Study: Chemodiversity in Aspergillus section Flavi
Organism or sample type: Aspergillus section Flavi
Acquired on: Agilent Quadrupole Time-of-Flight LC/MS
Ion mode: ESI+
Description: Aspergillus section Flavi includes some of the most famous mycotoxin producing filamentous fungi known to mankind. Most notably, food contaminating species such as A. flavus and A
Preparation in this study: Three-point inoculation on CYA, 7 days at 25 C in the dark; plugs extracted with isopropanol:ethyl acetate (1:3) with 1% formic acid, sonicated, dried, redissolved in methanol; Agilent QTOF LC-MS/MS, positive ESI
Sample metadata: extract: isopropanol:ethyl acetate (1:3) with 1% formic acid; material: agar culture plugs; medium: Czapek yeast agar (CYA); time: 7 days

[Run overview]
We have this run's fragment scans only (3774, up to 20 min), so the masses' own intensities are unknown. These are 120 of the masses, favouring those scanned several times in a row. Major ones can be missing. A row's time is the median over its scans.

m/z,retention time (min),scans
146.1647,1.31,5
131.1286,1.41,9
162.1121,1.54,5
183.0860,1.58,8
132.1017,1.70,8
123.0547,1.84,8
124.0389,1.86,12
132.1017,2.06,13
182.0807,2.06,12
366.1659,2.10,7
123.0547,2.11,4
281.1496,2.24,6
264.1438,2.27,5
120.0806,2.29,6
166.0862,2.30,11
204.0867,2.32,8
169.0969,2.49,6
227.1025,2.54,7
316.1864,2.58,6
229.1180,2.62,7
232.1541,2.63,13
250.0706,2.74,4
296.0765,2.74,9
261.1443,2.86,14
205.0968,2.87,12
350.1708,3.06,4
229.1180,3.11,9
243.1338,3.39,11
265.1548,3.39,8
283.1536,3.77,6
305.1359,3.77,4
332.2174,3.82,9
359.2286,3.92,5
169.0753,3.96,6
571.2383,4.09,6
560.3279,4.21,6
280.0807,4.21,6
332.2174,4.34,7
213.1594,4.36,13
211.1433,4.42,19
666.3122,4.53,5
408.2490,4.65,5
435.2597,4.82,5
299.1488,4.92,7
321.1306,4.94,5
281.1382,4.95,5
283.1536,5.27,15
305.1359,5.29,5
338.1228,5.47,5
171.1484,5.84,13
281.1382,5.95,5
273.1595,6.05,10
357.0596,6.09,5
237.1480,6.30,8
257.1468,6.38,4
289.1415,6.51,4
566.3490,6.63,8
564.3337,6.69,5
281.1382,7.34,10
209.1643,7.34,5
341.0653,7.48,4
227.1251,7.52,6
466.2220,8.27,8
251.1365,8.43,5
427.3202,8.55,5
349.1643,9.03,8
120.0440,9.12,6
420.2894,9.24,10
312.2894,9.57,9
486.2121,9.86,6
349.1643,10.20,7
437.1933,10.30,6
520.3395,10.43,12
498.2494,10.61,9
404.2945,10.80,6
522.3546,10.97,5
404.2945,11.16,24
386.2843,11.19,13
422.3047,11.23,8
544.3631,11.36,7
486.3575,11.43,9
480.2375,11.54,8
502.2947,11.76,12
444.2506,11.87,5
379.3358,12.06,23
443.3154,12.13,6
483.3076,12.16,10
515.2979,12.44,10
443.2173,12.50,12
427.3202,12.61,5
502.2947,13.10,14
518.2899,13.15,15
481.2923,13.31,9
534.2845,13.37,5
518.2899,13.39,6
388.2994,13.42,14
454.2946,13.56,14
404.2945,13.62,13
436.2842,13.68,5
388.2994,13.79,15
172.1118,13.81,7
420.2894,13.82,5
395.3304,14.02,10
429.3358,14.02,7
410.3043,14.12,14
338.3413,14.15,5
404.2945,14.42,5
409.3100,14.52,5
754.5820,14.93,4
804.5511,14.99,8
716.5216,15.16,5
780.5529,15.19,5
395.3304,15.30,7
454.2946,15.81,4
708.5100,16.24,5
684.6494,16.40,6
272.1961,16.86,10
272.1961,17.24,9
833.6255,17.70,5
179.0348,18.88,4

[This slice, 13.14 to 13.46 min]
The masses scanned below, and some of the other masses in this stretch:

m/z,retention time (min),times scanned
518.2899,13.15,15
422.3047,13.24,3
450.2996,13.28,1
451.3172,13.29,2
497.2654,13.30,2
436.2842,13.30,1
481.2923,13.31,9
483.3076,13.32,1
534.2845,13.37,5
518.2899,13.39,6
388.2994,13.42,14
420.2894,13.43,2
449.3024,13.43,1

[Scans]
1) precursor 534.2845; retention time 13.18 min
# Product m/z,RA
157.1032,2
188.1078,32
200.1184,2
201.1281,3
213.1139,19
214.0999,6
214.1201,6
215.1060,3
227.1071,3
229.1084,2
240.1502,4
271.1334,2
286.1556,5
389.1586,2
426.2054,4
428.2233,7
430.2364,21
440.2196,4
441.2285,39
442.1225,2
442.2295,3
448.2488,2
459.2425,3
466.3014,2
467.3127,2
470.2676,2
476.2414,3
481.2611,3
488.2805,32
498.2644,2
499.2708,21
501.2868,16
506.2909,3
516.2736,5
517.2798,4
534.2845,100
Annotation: Mass differences fit H2O to 516.2736, CH2O2 to 488.2805.

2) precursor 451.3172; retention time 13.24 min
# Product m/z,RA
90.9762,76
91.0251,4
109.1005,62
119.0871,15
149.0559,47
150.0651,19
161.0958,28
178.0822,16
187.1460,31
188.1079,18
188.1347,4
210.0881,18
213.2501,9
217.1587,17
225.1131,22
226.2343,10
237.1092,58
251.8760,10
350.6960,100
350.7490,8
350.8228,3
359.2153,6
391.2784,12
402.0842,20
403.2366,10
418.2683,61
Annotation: Composition C28H44NaO3+; not identified further. This ion alone may not settle the call. Some main peaks are unassigned, so the spectrum may be mixed.

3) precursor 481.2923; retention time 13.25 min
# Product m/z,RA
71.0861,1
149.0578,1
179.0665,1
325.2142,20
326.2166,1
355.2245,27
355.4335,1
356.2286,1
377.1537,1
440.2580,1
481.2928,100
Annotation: C28H42NaO5+; most likely C28H42O5 as [M+Na]+. No structure assigned. This scan alone may not settle the call.
Candidates for C28H42O5 [M+Na]+, with the chance of each:
Chaxine B, CC(C)C(C)C=CC(C)C1CCC2C(=CC(=O)OC3(C)CCC(O)CC3=O)C(=O)CCC21C 26%
none of these 74%

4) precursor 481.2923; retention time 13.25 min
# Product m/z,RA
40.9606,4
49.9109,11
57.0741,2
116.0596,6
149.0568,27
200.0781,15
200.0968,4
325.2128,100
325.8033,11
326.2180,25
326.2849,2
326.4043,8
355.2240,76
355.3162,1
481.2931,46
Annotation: C28H42NaO5+; most likely C28H42O5 as [M+Na]+. No structure assigned. This scan alone may not settle the call.
Candidates for C28H42O5 [M+Na]+, with the chance of each:
Chaxine B, CC(C)C(C)C=CC(C)C1CCC2C(=CC(=O)OC3(C)CCC(O)CC3=O)C(=O)CCC21C 29%
none of these 71%
Peak formulas, by exact mass:
149.0568 C7H10NaO2+
325.2128 C20H30NaO2+
355.2240 C21H32NaO3+
481.2931 C28H42NaO5+ precursor

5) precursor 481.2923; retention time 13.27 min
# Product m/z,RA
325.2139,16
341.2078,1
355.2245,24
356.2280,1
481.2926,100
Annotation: C28H42NaO5+; most likely C28H42O5 as [M+Na]+. No structure assigned. This scan alone may not settle the call.
Candidates for C28H42O5 [M+Na]+, with the chance of each:
Chaxine B, CC(C)C(C)C=CC(C)C1CCC2C(=CC(=O)OC3(C)CCC(O)CC3=O)C(=O)CCC21C 29%
none of these 71%
Peak formulas, by exact mass:
341.2078 C20H30NaO3+
481.2926 C28H42NaO5+ precursor

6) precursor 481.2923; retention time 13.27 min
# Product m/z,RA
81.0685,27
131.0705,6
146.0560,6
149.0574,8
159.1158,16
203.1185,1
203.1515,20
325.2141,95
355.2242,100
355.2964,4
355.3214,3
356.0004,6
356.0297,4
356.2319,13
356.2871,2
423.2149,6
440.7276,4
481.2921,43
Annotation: C28H42NaO5+; most likely C28H42O5 as [M+Na]+. No structure assigned. This scan alone may not settle the call.
Candidates for C28H42O5 [M+Na]+, with the chance of each:
Chaxine B, CC(C)C(C)C=CC(C)C1CCC2C(=CC(=O)OC3(C)CCC(O)CC3=O)C(=O)CCC21C 29%
none of these 71%
Peak formulas, by exact mass:
131.0705 C6H11O3+
149.0574 C7H10NaO2+
159.1158 C12H15+
423.2149 C24H32NaO5+
481.2921 C28H42NaO5+ precursor

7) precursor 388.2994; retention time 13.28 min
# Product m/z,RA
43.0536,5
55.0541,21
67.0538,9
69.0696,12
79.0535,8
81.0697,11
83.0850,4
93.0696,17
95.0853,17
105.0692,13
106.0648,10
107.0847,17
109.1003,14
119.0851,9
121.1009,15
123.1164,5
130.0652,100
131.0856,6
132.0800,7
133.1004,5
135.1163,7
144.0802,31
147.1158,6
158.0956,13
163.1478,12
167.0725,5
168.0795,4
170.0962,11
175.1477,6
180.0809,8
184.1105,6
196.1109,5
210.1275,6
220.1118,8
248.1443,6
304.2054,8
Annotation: Best ion formula, uncertain: C28H38N+.
Peak formulas, by exact mass:
43.0536 C3H7+
55.0541 C4H7+
67.0538 C5H7+
69.0696 C5H9+
79.0535 C6H7+
81.0697 C6H9+
83.0850 C6H11+
93.0696 C7H9+
95.0853 C7H11+
105.0692 C8H9+
106.0648 C7H8N+
107.0847 C8H11+
109.1003 C8H13+
119.0851 C9H11+
121.1009 C9H13+
123.1164 C9H15+
130.0652 C9H8N+
131.0856 C10H11+
132.0800 C9H10N+
133.1004 C10H13+
135.1163 C10H15+
144.0802 C10H10N+
147.1158 C11H15+
158.0956 C11H12N+
163.1478 C12H19+
168.0795 C12H10N+
170.0962 C12H12N+
175.1477 C13H19+
180.0809 C13H10N+
196.1109 C14H14N+
210.1275 C15H16N+
220.1118 C16H14N+
304.2054 C22H26N+

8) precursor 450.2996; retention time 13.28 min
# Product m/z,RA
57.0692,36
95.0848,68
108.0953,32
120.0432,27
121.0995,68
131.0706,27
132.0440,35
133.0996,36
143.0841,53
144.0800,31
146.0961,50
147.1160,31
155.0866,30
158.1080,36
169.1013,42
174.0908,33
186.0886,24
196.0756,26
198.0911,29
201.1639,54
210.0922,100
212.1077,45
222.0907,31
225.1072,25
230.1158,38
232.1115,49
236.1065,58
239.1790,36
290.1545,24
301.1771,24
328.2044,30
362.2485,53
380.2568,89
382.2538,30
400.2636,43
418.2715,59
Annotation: Best ion formula, uncertain: C29H40NO3+.
Peak formulas, by exact mass:
57.0692 C4H9+
95.0848 C7H11+
120.0432 C7H6NO+
131.0706 C6H11O3+
132.0440 C8H6NO+
144.0800 C10H10N+
146.0961 C10H12N+
147.1160 C11H15+
158.1080 C12H14+•
169.1013 C13H13+
174.0908 C11H12NO+
196.0756 C13H10NO+
198.0911 C13H12NO+
201.1639 C15H21+
212.1077 C14H14NO+
222.0907 C15H12NO+
232.1115 C17H14N+
236.1065 C16H14NO+
239.1790 C18H23+
290.1545 C20H20NO+
328.2044 C21H28O3+•
362.2485 C25H32NO+
380.2568 C25H34NO2+
382.2538 C28H32N+
400.2636 C28H34NO+
418.2715 C28H36NO2+

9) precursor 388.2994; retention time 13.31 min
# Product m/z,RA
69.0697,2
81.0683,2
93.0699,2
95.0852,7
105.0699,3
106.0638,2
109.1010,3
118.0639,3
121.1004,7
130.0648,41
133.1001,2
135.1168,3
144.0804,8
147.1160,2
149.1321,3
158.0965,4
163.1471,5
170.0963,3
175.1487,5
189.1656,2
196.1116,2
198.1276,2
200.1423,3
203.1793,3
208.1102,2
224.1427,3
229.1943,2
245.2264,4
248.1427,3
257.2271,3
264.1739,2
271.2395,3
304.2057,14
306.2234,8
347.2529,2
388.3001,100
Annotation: Composition C28H38N+; not identified further.
Peak formulas, by exact mass:
69.0697 C5H9+
93.0699 C7H9+
95.0852 C7H11+
105.0699 C8H9+
109.1010 C8H13+
118.0639 C8H8N+
121.1004 C9H13+
130.0648 C9H8N+
133.1001 C10H13+
135.1168 C10H15+
144.0804 C10H10N+
147.1160 C11H15+
149.1321 C11H17+
158.0965 C11H12N+
163.1471 C12H19+
170.0963 C12H12N+
175.1487 C13H19+
196.1116 C14H14N+
198.1276 C14H16N+
200.1423 C14H18N+
203.1793 C15H23+
224.1427 C16H18N+
229.1943 C17H25+
245.2264 C18H29+
248.1427 C18H18N+
257.2271 C19H29+
264.1739 C19H22N+
304.2057 C22H26N+
388.3001 C28H38N+ precursor

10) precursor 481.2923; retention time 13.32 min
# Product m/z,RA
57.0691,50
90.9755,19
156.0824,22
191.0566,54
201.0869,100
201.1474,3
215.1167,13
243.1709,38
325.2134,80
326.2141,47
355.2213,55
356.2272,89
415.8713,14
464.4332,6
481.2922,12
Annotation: Best ion formula, uncertain: C28H42NaO5+. This scan alone may not settle the call.

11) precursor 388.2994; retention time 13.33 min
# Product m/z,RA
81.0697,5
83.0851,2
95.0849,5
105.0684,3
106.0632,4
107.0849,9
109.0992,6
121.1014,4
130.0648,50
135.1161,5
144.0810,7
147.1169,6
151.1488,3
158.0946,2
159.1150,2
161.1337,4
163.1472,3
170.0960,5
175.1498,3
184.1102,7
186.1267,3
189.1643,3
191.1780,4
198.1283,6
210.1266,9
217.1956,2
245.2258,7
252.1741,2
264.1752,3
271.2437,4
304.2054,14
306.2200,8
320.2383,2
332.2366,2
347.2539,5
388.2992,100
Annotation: Composition C28H38N+; not identified further.
Peak formulas, by exact mass:
81.0697 C6H9+
83.0851 C6H11+
95.0849 C7H11+
107.0849 C8H11+
121.1014 C9H13+
130.0648 C9H8N+
135.1161 C10H15+
144.0810 C10H10N+
147.1169 C11H15+
151.1488 C11H19+
163.1472 C12H19+
170.0960 C12H12N+
186.1267 C13H16N+
189.1643 C14H21+
191.1780 C14H23+
198.1283 C14H16N+
210.1266 C15H16N+
217.1956 C16H25+
245.2258 C18H29+
252.1741 C18H22N+
264.1752 C19H22N+
304.2054 C22H26N+
306.2200 C22H28N+
320.2383 C23H30N+
332.2366 C24H30N+
388.2992 C28H38N+ precursor

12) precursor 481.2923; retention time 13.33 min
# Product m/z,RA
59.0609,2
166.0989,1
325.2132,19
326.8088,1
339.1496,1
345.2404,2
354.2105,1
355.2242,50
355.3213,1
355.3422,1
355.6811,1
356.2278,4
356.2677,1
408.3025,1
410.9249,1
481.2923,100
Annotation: C28H42NaO5+; most likely C28H42O5 as [M+Na]+. No structure assigned. This scan alone may not settle the call.
Candidates for C28H42O5 [M+Na]+, with the chance of each:
Chaxine B, CC(C)C(C)C=CC(C)C1CCC2C(=CC(=O)OC3(C)CCC(O)CC3=O)C(=O)CCC21C 29%
none of these 71%
Peak formulas, by exact mass:
325.2132 C20H30NaO2+
481.2923 C28H42NaO5+ precursor

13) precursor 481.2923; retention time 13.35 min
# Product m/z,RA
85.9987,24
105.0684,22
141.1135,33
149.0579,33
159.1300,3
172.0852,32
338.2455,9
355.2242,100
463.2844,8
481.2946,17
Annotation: C28H42NaO5+; most likely C28H42O5 as [M+Na]+. No structure assigned. This scan alone may not settle the call.
Candidates for C28H42O5 [M+Na]+, with the chance of each:
Chaxine B, CC(C)C(C)C=CC(C)C1CCC2C(=CC(=O)OC3(C)CCC(O)CC3=O)C(=O)CCC21C 29%
none of these 71%
Peak formulas, by exact mass:
149.0579 C7H10NaO2+
172.0852 C10H13NaO+•
481.2946 C28H42NaO5+ precursor

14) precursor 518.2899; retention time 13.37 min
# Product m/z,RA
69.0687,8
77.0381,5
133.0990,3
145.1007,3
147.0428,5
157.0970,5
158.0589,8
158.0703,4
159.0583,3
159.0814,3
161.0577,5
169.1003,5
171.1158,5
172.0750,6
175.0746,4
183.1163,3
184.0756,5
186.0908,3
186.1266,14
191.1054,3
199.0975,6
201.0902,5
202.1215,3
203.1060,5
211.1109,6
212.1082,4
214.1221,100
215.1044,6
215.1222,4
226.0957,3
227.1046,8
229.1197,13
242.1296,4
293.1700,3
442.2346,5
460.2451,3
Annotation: C32H40NO5+; most likely C32H39NO5 as [M+H]+. No structure assigned.
Peak formulas, by exact mass:
77.0381 C6H5+
147.0428 C9H7O2+
158.0589 C10H8NO+
169.1003 C13H13+
171.1158 C13H15+
172.0750 C11H10NO+
175.0746 C11H11O2+
184.0756 C12H10NO+
186.1266 C13H16N+
201.0902 C13H13O2+
203.1060 C13H15O2+
211.1109 C15H15O+
214.1221 C14H16NO+
442.2346 C29H32NO3+

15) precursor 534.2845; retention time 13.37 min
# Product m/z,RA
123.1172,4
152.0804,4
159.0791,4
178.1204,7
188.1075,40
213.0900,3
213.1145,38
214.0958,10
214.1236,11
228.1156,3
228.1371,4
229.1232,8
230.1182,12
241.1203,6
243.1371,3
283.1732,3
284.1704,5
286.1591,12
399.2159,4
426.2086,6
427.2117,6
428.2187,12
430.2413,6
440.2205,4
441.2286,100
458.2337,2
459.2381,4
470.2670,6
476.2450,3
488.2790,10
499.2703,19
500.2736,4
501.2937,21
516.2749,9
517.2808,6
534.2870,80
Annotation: Best ion formula, uncertain: C32H40NO6+.
Peak formulas, by exact mass:
123.1172 C9H15+
188.1075 C12H14NO+
213.1145 C14H15NO+•
228.1371 C15H18NO+
230.1182 C14H16NO2+
286.1591 C21H20N+
427.2117 C25H31O6+
428.2187 C25H32O6+•
470.2670 C31H36NO3+
488.2790 C31H38NO4+
499.2703 C32H37NO4+•
516.2749 C32H38NO5+
534.2870 C32H40NO6+ precursor

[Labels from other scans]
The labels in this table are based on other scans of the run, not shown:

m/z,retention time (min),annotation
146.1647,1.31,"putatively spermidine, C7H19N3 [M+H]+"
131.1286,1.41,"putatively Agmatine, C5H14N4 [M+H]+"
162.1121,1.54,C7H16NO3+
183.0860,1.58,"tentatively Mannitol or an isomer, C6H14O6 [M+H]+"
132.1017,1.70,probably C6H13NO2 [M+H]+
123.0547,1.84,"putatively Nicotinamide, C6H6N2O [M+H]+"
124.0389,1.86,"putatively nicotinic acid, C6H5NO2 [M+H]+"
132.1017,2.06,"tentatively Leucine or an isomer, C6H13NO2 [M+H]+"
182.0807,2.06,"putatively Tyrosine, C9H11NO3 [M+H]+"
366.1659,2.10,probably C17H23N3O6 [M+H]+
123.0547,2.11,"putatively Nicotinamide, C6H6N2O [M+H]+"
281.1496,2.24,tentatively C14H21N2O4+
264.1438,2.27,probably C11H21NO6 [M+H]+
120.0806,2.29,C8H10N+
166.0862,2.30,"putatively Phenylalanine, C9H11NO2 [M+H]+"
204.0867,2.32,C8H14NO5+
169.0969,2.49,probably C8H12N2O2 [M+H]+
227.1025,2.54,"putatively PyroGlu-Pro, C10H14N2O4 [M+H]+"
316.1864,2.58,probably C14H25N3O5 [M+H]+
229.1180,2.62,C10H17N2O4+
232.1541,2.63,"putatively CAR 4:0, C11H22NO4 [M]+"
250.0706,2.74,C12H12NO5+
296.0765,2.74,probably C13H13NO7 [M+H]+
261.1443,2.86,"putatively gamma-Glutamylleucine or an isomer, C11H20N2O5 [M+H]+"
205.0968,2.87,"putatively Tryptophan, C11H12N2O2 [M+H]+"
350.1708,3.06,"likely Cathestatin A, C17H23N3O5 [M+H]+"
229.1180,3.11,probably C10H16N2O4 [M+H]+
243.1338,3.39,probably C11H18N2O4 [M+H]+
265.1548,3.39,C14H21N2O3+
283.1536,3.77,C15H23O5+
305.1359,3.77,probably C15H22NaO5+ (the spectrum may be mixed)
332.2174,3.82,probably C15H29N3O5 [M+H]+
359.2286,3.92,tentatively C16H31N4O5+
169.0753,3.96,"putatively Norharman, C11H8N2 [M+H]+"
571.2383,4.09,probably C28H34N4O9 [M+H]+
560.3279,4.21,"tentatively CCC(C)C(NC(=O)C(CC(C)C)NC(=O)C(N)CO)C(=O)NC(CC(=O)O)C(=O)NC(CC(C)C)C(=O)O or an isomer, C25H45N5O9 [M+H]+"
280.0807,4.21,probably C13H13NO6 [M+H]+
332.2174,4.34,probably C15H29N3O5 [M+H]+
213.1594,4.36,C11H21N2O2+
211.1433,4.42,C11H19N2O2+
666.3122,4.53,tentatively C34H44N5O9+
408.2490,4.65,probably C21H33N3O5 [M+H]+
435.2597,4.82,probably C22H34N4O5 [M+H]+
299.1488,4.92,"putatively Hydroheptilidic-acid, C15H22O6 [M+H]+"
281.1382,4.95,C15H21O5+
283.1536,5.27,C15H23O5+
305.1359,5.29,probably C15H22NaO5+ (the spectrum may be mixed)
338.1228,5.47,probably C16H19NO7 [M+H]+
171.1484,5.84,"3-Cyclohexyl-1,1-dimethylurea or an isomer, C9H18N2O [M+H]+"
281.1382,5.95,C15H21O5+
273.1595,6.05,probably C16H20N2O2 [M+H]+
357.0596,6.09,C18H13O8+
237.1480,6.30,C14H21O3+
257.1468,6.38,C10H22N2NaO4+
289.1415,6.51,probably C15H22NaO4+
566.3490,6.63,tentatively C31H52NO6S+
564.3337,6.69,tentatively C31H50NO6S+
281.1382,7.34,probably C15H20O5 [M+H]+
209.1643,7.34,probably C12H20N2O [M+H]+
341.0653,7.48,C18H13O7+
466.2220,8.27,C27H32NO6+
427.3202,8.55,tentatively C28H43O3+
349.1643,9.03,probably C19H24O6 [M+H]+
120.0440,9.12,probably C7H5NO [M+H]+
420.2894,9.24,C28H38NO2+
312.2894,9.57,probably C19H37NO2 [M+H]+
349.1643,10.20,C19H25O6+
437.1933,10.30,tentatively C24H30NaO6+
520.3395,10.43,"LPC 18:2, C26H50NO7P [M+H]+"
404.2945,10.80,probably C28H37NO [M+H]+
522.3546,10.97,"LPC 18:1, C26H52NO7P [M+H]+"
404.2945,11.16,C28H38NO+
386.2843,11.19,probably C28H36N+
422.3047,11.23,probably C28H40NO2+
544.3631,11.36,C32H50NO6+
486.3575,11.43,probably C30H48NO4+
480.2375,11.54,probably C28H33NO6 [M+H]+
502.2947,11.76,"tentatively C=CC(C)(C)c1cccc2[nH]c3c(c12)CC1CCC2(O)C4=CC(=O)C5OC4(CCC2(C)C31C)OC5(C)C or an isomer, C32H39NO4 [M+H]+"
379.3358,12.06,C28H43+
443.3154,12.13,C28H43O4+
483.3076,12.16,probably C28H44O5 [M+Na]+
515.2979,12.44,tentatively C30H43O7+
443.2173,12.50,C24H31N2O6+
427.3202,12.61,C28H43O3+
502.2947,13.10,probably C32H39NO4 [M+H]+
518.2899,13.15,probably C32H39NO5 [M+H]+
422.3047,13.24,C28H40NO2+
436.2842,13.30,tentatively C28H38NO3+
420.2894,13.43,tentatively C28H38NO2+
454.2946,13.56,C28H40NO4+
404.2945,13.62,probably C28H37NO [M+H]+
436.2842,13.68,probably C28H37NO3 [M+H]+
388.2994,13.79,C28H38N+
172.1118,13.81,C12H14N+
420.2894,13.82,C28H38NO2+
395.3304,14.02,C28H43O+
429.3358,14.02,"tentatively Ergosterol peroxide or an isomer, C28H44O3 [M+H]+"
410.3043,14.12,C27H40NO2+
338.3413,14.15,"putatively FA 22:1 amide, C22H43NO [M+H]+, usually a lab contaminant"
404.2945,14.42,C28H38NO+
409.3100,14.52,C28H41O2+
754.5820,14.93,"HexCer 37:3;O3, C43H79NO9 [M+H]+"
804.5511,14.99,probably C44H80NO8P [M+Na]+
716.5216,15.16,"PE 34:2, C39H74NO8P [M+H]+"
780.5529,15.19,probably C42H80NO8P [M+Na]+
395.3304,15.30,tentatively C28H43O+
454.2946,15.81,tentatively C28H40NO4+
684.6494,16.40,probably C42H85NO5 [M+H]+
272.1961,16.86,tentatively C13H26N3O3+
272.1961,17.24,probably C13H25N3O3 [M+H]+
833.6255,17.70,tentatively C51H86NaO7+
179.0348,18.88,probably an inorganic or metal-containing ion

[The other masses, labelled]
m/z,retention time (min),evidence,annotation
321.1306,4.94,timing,probably [M+Na]+ of the molecule that gives 299.1488 (putatively Hydroheptilidic-acid)
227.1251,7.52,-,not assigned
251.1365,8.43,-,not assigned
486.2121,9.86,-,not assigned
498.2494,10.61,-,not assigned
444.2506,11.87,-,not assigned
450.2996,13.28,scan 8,tentatively C29H40NO3+
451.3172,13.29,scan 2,probably C28H44NaO3+ (the spectrum may be mixed)
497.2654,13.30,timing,probably [M+K]+ of the molecule that gives 481.2923 (C28H42O5)
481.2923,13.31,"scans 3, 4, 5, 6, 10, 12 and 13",probably C28H42O5 [M+Na]+
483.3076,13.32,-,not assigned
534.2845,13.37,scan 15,tentatively C32H40NO6+
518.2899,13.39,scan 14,probably C32H39NO5 [M+H]+
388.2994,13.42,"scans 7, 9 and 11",tentatively C28H38N+
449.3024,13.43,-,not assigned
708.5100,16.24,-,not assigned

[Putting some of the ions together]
- At 4.92 min, 2 masses probably come from one molecule, putatively Hydroheptilidic-acid (C15H22O6): 299.1488 [M+H]+ and 321.1306 [M+Na]+.
- At 13.31 min, 2 masses probably come from one molecule, C28H42O5: 481.2923 [M+Na]+ and 497.2654 [M+K]+.